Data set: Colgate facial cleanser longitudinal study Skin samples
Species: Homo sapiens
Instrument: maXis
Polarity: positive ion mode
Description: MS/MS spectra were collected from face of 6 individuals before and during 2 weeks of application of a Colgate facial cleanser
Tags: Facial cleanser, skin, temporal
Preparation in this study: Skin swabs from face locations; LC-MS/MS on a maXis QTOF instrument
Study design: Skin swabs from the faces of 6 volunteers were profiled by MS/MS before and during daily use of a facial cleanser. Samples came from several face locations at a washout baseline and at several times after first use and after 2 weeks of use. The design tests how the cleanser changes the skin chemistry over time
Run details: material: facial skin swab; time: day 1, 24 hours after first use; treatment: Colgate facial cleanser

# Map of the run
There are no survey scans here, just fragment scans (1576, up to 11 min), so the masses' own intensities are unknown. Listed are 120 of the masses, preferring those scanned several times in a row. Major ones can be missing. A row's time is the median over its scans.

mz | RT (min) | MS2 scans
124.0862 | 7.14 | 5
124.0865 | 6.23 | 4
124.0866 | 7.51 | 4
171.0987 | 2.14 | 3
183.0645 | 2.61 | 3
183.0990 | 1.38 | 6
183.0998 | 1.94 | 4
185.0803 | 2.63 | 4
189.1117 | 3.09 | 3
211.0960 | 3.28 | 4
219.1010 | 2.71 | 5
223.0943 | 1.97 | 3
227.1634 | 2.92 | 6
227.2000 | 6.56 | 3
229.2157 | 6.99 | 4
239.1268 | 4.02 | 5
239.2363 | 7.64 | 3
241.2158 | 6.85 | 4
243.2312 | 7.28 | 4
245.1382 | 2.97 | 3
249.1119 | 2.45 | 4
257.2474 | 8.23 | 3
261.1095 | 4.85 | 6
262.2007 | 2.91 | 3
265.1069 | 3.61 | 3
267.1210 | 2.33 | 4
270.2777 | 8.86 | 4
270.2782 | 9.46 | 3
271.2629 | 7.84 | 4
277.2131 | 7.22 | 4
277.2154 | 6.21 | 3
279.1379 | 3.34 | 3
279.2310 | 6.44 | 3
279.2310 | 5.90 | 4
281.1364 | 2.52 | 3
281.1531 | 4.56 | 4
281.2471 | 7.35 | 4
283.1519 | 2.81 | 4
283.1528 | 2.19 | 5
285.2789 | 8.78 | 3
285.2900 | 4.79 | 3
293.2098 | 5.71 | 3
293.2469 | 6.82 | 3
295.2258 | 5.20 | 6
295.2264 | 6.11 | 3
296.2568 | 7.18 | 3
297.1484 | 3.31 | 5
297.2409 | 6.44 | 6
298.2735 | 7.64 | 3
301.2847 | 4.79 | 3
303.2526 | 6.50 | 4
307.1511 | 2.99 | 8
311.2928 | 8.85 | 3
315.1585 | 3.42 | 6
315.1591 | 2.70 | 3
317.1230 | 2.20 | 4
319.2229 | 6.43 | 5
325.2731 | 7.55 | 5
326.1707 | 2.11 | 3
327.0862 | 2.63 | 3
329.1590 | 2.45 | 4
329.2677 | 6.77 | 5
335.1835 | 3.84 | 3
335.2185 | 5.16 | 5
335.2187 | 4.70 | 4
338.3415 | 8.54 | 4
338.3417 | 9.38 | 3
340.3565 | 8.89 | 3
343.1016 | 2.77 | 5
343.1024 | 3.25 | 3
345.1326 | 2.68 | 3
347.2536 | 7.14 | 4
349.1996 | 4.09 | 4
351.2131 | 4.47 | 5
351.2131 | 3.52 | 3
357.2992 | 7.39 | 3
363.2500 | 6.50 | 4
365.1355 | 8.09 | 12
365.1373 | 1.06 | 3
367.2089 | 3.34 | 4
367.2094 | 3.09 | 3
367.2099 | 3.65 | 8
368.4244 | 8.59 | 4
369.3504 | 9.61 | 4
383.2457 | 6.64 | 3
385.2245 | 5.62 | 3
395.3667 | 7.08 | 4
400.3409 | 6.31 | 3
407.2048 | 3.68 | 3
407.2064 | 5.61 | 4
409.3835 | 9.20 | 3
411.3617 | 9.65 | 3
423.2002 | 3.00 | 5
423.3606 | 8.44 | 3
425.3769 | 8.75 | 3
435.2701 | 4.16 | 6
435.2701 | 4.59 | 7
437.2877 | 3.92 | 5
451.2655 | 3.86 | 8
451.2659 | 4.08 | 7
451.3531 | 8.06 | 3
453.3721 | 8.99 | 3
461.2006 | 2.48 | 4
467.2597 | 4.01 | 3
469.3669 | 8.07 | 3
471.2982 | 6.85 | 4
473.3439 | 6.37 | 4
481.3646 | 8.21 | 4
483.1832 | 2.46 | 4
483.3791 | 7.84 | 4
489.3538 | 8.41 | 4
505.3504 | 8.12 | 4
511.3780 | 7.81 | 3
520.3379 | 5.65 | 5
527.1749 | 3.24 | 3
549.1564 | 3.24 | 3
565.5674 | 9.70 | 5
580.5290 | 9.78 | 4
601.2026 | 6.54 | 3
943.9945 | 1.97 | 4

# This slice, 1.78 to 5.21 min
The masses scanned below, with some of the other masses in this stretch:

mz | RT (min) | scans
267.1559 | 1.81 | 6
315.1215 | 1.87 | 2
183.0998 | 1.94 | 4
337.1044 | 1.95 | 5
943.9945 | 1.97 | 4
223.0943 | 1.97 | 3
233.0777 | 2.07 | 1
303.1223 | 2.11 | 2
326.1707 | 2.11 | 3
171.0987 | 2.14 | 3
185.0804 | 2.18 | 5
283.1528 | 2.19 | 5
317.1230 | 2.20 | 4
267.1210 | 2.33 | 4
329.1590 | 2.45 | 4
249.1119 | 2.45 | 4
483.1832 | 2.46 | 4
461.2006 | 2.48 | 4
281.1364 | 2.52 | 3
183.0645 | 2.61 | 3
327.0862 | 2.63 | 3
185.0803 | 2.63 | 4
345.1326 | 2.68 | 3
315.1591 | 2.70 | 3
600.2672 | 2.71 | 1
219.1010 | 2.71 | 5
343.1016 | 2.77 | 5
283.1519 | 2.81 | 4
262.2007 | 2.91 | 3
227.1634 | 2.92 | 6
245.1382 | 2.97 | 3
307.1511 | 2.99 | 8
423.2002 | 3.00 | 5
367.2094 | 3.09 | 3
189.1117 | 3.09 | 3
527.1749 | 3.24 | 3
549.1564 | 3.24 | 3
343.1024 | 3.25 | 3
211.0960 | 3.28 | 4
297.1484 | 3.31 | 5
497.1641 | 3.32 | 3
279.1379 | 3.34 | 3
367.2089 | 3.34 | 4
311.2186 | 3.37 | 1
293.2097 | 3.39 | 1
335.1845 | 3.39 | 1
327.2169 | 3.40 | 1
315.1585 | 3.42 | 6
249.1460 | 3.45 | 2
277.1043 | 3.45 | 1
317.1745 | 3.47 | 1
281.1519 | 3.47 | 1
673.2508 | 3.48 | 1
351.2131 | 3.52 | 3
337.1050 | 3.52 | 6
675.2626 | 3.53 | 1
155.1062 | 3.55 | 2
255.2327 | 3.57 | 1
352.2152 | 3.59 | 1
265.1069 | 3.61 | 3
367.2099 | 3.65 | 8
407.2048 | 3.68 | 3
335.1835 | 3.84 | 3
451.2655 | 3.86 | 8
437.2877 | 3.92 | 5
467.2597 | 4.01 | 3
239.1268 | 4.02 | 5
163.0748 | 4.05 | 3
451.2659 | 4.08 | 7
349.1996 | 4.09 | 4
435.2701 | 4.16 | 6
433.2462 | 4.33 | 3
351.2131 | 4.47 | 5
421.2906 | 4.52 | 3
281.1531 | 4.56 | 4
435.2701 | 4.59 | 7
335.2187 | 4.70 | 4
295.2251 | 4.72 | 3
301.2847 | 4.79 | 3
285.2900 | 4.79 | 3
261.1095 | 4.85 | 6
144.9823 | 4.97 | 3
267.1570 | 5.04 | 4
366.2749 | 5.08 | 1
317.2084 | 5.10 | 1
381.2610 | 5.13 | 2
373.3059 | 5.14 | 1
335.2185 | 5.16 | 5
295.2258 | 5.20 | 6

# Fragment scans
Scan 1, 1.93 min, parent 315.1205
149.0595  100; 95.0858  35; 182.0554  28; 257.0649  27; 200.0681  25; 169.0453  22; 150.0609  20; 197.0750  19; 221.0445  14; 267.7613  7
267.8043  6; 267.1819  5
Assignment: Ion C18H19O5+, likely [M+H]+ of C18H18O5; structure open. This scan alone may not settle the call.
Annotated peaks:
- 95.0858 = C7H11+
- 149.0595 = C9H9O2+
- 221.0445 = C11H9O5+ (loss of C7H10)

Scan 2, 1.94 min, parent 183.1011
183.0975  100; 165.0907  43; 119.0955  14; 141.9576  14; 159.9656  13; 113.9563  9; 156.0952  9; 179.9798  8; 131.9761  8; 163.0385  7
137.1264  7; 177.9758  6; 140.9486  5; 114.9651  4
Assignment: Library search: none. No formula scored well. Precursor loses H2O to 165.0907.

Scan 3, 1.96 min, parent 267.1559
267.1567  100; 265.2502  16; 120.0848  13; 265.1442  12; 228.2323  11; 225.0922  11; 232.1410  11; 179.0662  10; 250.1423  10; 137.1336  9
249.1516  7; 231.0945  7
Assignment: Tentative composition C13H24NaO4+. This scan alone may not settle the call.

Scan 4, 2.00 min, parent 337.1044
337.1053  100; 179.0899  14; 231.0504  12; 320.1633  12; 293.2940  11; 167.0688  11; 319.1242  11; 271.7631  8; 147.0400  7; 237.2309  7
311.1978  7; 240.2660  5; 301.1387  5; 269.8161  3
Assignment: Tentative composition C18H18NaO5+. Another ion of the same compound would help confirm this.

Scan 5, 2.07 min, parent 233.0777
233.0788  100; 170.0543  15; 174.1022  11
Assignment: Tentative composition C11H14NaO4+. This scan alone may not settle the call.

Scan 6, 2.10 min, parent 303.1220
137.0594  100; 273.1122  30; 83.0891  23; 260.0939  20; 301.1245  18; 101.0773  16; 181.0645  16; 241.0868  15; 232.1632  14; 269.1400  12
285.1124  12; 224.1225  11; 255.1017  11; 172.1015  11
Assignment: Ion C17H19O5+, likely [M+H]+ of C17H18O5; structure open.
Ranked candidates for C17H18O5 [M+H]+:
- 5% COc1ccc(CC(O)Cc2ccc3c(c2)OCO3)c(O)c1
- 5% COc1ccc(CCC(=O)c2c(O)cc(C)cc2O)cc1O
- 90% something else
Annotated peaks:
- 137.0594 = C8H9O2+
- 181.0645 = C13H9O+
- 241.0868 = C15H13O3+ (loss of C2H6O2)
- 255.1017 = C16H15O3+ (loss of CH4O2)
- 273.1122 = C16H17O4+ (loss of CH2O)
- 285.1124 = C17H17O4+ (loss of H2O)

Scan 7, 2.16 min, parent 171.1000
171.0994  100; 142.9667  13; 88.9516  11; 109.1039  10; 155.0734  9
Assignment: Tentative composition C7H16NaO3+. This scan alone may not settle the call.

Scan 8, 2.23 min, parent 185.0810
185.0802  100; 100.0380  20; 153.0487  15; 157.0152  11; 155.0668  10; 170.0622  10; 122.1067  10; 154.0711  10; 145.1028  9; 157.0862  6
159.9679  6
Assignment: Ion formula C9H13O4+; adduct and structure open. This scan alone may not settle the call.

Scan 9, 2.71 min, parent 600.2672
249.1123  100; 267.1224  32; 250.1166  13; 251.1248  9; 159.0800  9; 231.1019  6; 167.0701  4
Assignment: Formula C28H38O13, ion [M+NH4]+. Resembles Lyoniresinol 9'-glucoside (COc1cc(C2c3c(cc(OC)c(O)c3OC)CC(CO)C2COC2OC(CO)C(O)C(O)C2O)cc(OC)c1O) but not peak for peak; possibly an isomer. The spectrum does not separate it from COc1cc(C2c3c(cc(OC)c(O)c3OC)CC(COC3OC(CO)C(O)C(O)C3O)C2CO)cc(OC)c1O. (Lignans, neolignans and related compounds > Lignan glycosides).
Annotated peaks:
- 159.0800 = C11H11O+
- 167.0701 = C9H11O3+
- 231.1019 = C14H15O3+
- 249.1123 = C14H17O4+
- 267.1224 = C14H19O5+

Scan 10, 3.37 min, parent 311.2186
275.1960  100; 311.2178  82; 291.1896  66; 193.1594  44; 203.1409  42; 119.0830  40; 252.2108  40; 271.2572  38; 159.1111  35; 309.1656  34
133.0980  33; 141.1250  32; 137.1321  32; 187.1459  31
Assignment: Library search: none. No formula scored well. Precursor loses 2 H2O to 275.1960.

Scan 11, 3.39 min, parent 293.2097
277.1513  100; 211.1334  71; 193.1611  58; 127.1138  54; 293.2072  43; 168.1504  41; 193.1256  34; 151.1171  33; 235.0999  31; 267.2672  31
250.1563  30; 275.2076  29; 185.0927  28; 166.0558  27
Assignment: Ion formula C18H29O3+; adduct and structure open. This scan alone may not settle the call. Much of the strong signal is not assigned to this ion.

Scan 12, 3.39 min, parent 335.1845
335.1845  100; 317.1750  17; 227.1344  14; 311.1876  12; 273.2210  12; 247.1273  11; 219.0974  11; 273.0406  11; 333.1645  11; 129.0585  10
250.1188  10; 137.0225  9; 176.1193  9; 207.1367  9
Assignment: Tentative composition C19H27O5+. This scan alone may not settle the call.

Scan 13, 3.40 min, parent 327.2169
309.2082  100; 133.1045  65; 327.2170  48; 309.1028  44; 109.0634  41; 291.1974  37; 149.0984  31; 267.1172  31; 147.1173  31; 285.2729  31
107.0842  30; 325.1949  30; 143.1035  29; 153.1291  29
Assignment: Tentative composition C18H31O5+. This scan alone may not settle the call. Much of the strong signal is not assigned to this ion.

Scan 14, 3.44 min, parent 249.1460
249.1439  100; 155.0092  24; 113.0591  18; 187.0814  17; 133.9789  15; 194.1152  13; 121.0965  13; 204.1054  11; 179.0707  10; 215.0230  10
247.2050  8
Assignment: Tentative composition C13H22NaO3+. This scan alone may not settle the call.

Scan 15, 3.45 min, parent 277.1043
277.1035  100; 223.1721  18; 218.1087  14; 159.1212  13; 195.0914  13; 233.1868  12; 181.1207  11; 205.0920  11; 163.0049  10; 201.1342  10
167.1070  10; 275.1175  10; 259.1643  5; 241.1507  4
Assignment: Tentative composition C13H18NaO5+. This scan alone may not settle the call.

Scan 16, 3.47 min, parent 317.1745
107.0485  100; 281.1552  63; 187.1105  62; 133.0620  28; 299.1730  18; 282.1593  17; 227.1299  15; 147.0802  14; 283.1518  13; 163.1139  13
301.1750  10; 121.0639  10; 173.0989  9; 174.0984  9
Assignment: Ion C19H25O4+, likely [M+H]+ of C19H24O4; structure open.
Annotated peaks:
- 107.0485 = C7H7O+
- 121.0639 = C8H9O+
- 147.0802 = C10H11O+
- 187.1105 = C13H15O+
- 281.1552 = C19H21O2+ (loss of 2 H2O)

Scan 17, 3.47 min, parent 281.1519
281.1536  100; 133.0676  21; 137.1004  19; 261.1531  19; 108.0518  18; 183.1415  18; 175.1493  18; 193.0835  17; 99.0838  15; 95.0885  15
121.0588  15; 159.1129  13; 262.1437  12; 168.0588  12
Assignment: Tentative composition C19H21O2+. This scan alone may not settle the call. Much of the strong signal is not assigned to this ion.

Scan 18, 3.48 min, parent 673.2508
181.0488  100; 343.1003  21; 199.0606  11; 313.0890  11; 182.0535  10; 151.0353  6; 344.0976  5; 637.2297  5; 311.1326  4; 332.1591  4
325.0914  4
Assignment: Ion C34H41O14+, likely [M+H]+ of C34H40O14; structure open.
Annotated peaks:
- 181.0488 = C9H9O4+
- 199.0606 = C9H11O5+
- 311.1326 = C12H23O9+
- 313.0890 = C14H17O8+
- 325.0914 = C15H17O8+
- 343.1003 = C15H19O9+
- 637.2297 = C34H37O12+ (loss of 2 H2O)

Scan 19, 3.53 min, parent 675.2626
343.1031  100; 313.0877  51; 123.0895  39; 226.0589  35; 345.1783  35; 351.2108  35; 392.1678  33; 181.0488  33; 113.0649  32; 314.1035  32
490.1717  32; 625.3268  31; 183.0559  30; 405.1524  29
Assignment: Tentative composition C34H43O14+. This scan alone may not settle the call.

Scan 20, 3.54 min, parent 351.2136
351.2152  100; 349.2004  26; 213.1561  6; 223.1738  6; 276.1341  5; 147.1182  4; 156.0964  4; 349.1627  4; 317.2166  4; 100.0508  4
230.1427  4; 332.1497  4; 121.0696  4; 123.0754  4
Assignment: Tentative composition C20H31O5+. This scan alone may not settle the call.

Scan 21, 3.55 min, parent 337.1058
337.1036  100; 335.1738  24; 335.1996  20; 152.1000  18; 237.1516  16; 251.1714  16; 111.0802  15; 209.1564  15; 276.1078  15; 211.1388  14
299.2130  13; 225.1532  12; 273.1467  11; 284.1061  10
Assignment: Tentative composition C18H18NaO5+. Another ion of the same compound would help confirm this.

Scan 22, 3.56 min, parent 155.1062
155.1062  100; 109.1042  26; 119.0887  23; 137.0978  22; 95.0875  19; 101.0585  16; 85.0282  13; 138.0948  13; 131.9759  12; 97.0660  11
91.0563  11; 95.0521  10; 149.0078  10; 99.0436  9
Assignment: Ion C9H15O2+, likely [M+H]+ of C9H14O2; structure open.

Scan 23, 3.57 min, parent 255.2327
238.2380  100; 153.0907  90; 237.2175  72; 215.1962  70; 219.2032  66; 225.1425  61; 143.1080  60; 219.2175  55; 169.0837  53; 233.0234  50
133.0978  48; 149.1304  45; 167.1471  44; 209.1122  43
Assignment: Ion formula C16H31O2+; adduct and structure open. This scan alone may not settle the call. Much of the strong signal is not assigned to this ion.

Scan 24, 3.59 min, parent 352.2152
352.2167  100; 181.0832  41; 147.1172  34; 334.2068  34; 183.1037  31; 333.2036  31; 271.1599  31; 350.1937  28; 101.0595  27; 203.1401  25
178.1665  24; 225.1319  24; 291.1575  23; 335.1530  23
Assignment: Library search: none. No formula scored well. Precursor loses H2O to 334.2068. Fragments with one fitting formula: 147.1172 C11H15+.

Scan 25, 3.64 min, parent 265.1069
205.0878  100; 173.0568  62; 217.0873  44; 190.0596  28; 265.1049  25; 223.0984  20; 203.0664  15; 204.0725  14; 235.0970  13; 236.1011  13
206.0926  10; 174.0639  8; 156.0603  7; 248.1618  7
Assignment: Ion formula C14H17O5+; adduct and structure open. This scan alone may not settle the call.

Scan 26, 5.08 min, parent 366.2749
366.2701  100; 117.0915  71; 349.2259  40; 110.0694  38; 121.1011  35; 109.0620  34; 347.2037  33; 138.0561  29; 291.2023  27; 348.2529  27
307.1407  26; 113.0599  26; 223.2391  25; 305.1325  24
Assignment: Tentative composition C20H36N3O3+. This scan alone may not settle the call.

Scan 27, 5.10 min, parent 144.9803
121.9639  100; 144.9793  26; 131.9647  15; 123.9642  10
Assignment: Tentative composition C2H7ClO3P+. This scan alone may not settle the call. Much of the strong signal is not assigned to this ion.

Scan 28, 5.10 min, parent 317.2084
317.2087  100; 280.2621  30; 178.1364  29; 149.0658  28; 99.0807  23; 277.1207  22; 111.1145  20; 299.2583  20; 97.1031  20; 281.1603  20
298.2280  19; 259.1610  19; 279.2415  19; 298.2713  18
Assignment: Ion formula C20H29O3+; adduct and structure open. This scan alone may not settle the call. Much of the strong signal is not assigned to this ion.

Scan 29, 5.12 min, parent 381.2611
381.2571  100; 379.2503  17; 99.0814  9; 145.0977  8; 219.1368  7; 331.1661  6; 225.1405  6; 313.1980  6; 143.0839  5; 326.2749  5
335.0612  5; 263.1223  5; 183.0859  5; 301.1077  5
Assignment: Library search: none. No formula scored well. Precursor loses C5H8 to 313.1980. Fragments with one fitting formula: 99.0814 C6H11O+.

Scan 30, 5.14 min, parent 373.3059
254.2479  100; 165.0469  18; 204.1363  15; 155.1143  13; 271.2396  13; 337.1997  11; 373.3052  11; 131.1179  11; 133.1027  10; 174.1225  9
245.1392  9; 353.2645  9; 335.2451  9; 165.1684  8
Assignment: Ion C20H41N2O4+, likely [M+H]+ of C20H40N2O4; structure open. Class: Carboxylic acids and derivatives.
Ranked candidates for C20H40N2O4 [M+H]+:
- 44% CCCCCCCCCCCCCC(=O)NCCN(CCO)CC(=O)O
- 56% something else
Annotated peaks:
- 131.1179 = C6H15N2O+
- 204.1363 = C13H18NO+
- 254.2479 = C16H32NO+
- 271.2396 = C15H31N2O2+
- 373.3052 = C20H41N2O4+ precursor

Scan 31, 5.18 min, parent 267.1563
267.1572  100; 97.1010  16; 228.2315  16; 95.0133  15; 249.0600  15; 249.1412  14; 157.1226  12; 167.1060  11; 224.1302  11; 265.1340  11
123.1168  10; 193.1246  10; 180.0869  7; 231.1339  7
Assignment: Tentative composition C15H23O4+. This scan alone may not settle the call.

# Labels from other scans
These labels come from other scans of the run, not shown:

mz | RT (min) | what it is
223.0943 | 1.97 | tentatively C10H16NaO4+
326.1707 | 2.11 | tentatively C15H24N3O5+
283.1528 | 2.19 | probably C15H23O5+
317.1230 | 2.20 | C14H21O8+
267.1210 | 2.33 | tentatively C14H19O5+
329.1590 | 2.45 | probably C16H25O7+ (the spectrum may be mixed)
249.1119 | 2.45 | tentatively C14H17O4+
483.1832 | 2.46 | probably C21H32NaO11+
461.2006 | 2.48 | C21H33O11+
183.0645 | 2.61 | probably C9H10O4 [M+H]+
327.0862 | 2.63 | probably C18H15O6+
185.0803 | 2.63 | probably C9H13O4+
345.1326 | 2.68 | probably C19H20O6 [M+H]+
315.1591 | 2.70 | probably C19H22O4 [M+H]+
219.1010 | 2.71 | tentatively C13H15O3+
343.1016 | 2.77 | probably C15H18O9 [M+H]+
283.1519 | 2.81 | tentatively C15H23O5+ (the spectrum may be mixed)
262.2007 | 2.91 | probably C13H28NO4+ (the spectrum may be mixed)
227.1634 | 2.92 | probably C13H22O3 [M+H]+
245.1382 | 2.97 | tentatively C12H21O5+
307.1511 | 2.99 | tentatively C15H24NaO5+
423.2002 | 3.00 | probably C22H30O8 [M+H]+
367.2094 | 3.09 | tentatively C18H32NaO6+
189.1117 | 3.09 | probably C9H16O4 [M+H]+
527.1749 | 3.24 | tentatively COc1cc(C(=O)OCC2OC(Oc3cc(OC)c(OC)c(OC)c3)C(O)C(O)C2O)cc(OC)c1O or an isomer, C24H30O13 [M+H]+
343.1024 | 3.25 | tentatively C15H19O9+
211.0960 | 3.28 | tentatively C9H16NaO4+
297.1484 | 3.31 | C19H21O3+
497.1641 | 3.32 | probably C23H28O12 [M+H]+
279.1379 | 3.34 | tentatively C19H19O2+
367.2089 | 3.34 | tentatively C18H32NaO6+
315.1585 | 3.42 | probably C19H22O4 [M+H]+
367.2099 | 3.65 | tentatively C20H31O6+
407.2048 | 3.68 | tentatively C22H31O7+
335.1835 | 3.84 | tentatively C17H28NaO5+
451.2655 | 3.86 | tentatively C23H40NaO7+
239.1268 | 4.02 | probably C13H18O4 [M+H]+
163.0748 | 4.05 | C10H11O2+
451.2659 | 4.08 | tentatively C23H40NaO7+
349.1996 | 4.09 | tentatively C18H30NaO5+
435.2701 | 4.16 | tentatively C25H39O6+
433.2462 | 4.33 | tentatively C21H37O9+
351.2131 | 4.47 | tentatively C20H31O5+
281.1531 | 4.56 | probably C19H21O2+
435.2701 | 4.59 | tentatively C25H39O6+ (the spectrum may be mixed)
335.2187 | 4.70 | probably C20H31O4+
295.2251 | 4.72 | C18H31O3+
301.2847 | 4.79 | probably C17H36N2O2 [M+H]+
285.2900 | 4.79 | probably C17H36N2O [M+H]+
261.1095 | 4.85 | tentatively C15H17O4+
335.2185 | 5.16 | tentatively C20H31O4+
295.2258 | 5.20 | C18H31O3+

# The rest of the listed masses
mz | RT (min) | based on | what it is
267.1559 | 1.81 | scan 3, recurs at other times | tentatively C13H24NaO4+ (perhaps background, or a peak's tail)
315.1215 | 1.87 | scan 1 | probably C18H18O5 [M+H]+
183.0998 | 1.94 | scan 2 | unknown
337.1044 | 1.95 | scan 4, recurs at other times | tentatively C18H18NaO5+ (perhaps background, or a peak's tail)
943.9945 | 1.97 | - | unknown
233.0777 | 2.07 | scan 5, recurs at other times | tentatively C11H14NaO4+ (perhaps background, or a peak's tail)
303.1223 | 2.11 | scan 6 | probably C17H18O5 [M+H]+
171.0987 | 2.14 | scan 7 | tentatively C7H16NaO3+
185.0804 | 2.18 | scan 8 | probably C9H13O4+
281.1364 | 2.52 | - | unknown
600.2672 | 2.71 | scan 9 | tentatively Lyoniresinol 9'-glucoside or an isomer, C28H38O13 [M+NH4]+
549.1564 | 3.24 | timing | probably [M+Na]+ of the molecule that gives 527.1749 (C24H30O13)
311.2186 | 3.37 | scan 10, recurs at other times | unknown (perhaps background, or a peak's tail)
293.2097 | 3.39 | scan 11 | probably C18H29O3+ (the spectrum may be mixed)
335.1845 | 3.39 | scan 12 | tentatively C19H27O5+
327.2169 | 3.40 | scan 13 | tentatively C18H31O5+ (the spectrum may be mixed)
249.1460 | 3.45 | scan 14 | tentatively C13H22NaO3+
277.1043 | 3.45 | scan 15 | tentatively C13H18NaO5+
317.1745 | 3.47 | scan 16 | probably C19H24O4 [M+H]+
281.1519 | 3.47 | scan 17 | tentatively C19H21O2+ (the spectrum may be mixed)
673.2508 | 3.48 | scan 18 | probably C34H40O14 [M+H]+
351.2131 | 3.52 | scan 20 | tentatively C20H31O5+
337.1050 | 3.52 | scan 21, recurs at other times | tentatively C18H18NaO5+ (perhaps background, or a peak's tail)
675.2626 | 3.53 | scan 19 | tentatively C34H43O14+
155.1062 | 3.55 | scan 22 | probably C9H14O2 [M+H]+
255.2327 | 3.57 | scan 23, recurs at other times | probably C16H31O2+ (the spectrum may be mixed) (perhaps background, or a peak's tail)
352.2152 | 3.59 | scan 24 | unknown
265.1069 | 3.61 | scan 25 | probably C14H17O5+
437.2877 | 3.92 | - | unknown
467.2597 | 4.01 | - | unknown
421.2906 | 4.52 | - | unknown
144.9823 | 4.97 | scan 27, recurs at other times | tentatively C2H7ClO3P+ (the spectrum may be mixed) (perhaps background, or a peak's tail)
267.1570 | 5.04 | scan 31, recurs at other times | tentatively C15H23O4+ (perhaps background, or a peak's tail)
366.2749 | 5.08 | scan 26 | tentatively C20H36N3O3+
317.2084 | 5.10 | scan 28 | probably C20H29O3+ (the spectrum may be mixed)
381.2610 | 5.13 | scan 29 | unknown
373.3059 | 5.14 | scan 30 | probably C20H40N2O4 [M+H]+

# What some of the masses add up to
- At 3.24 min, 2 masses probably come from one molecule, tentatively COc1cc(C(=O)OCC2OC(Oc3cc(OC)c(OC)c(OC)c3)C(O)C(O)C2O)cc(OC)c1O or an isomer (C24H30O13): 527.1749 [M+H]+ and 549.1564 [M+Na]+.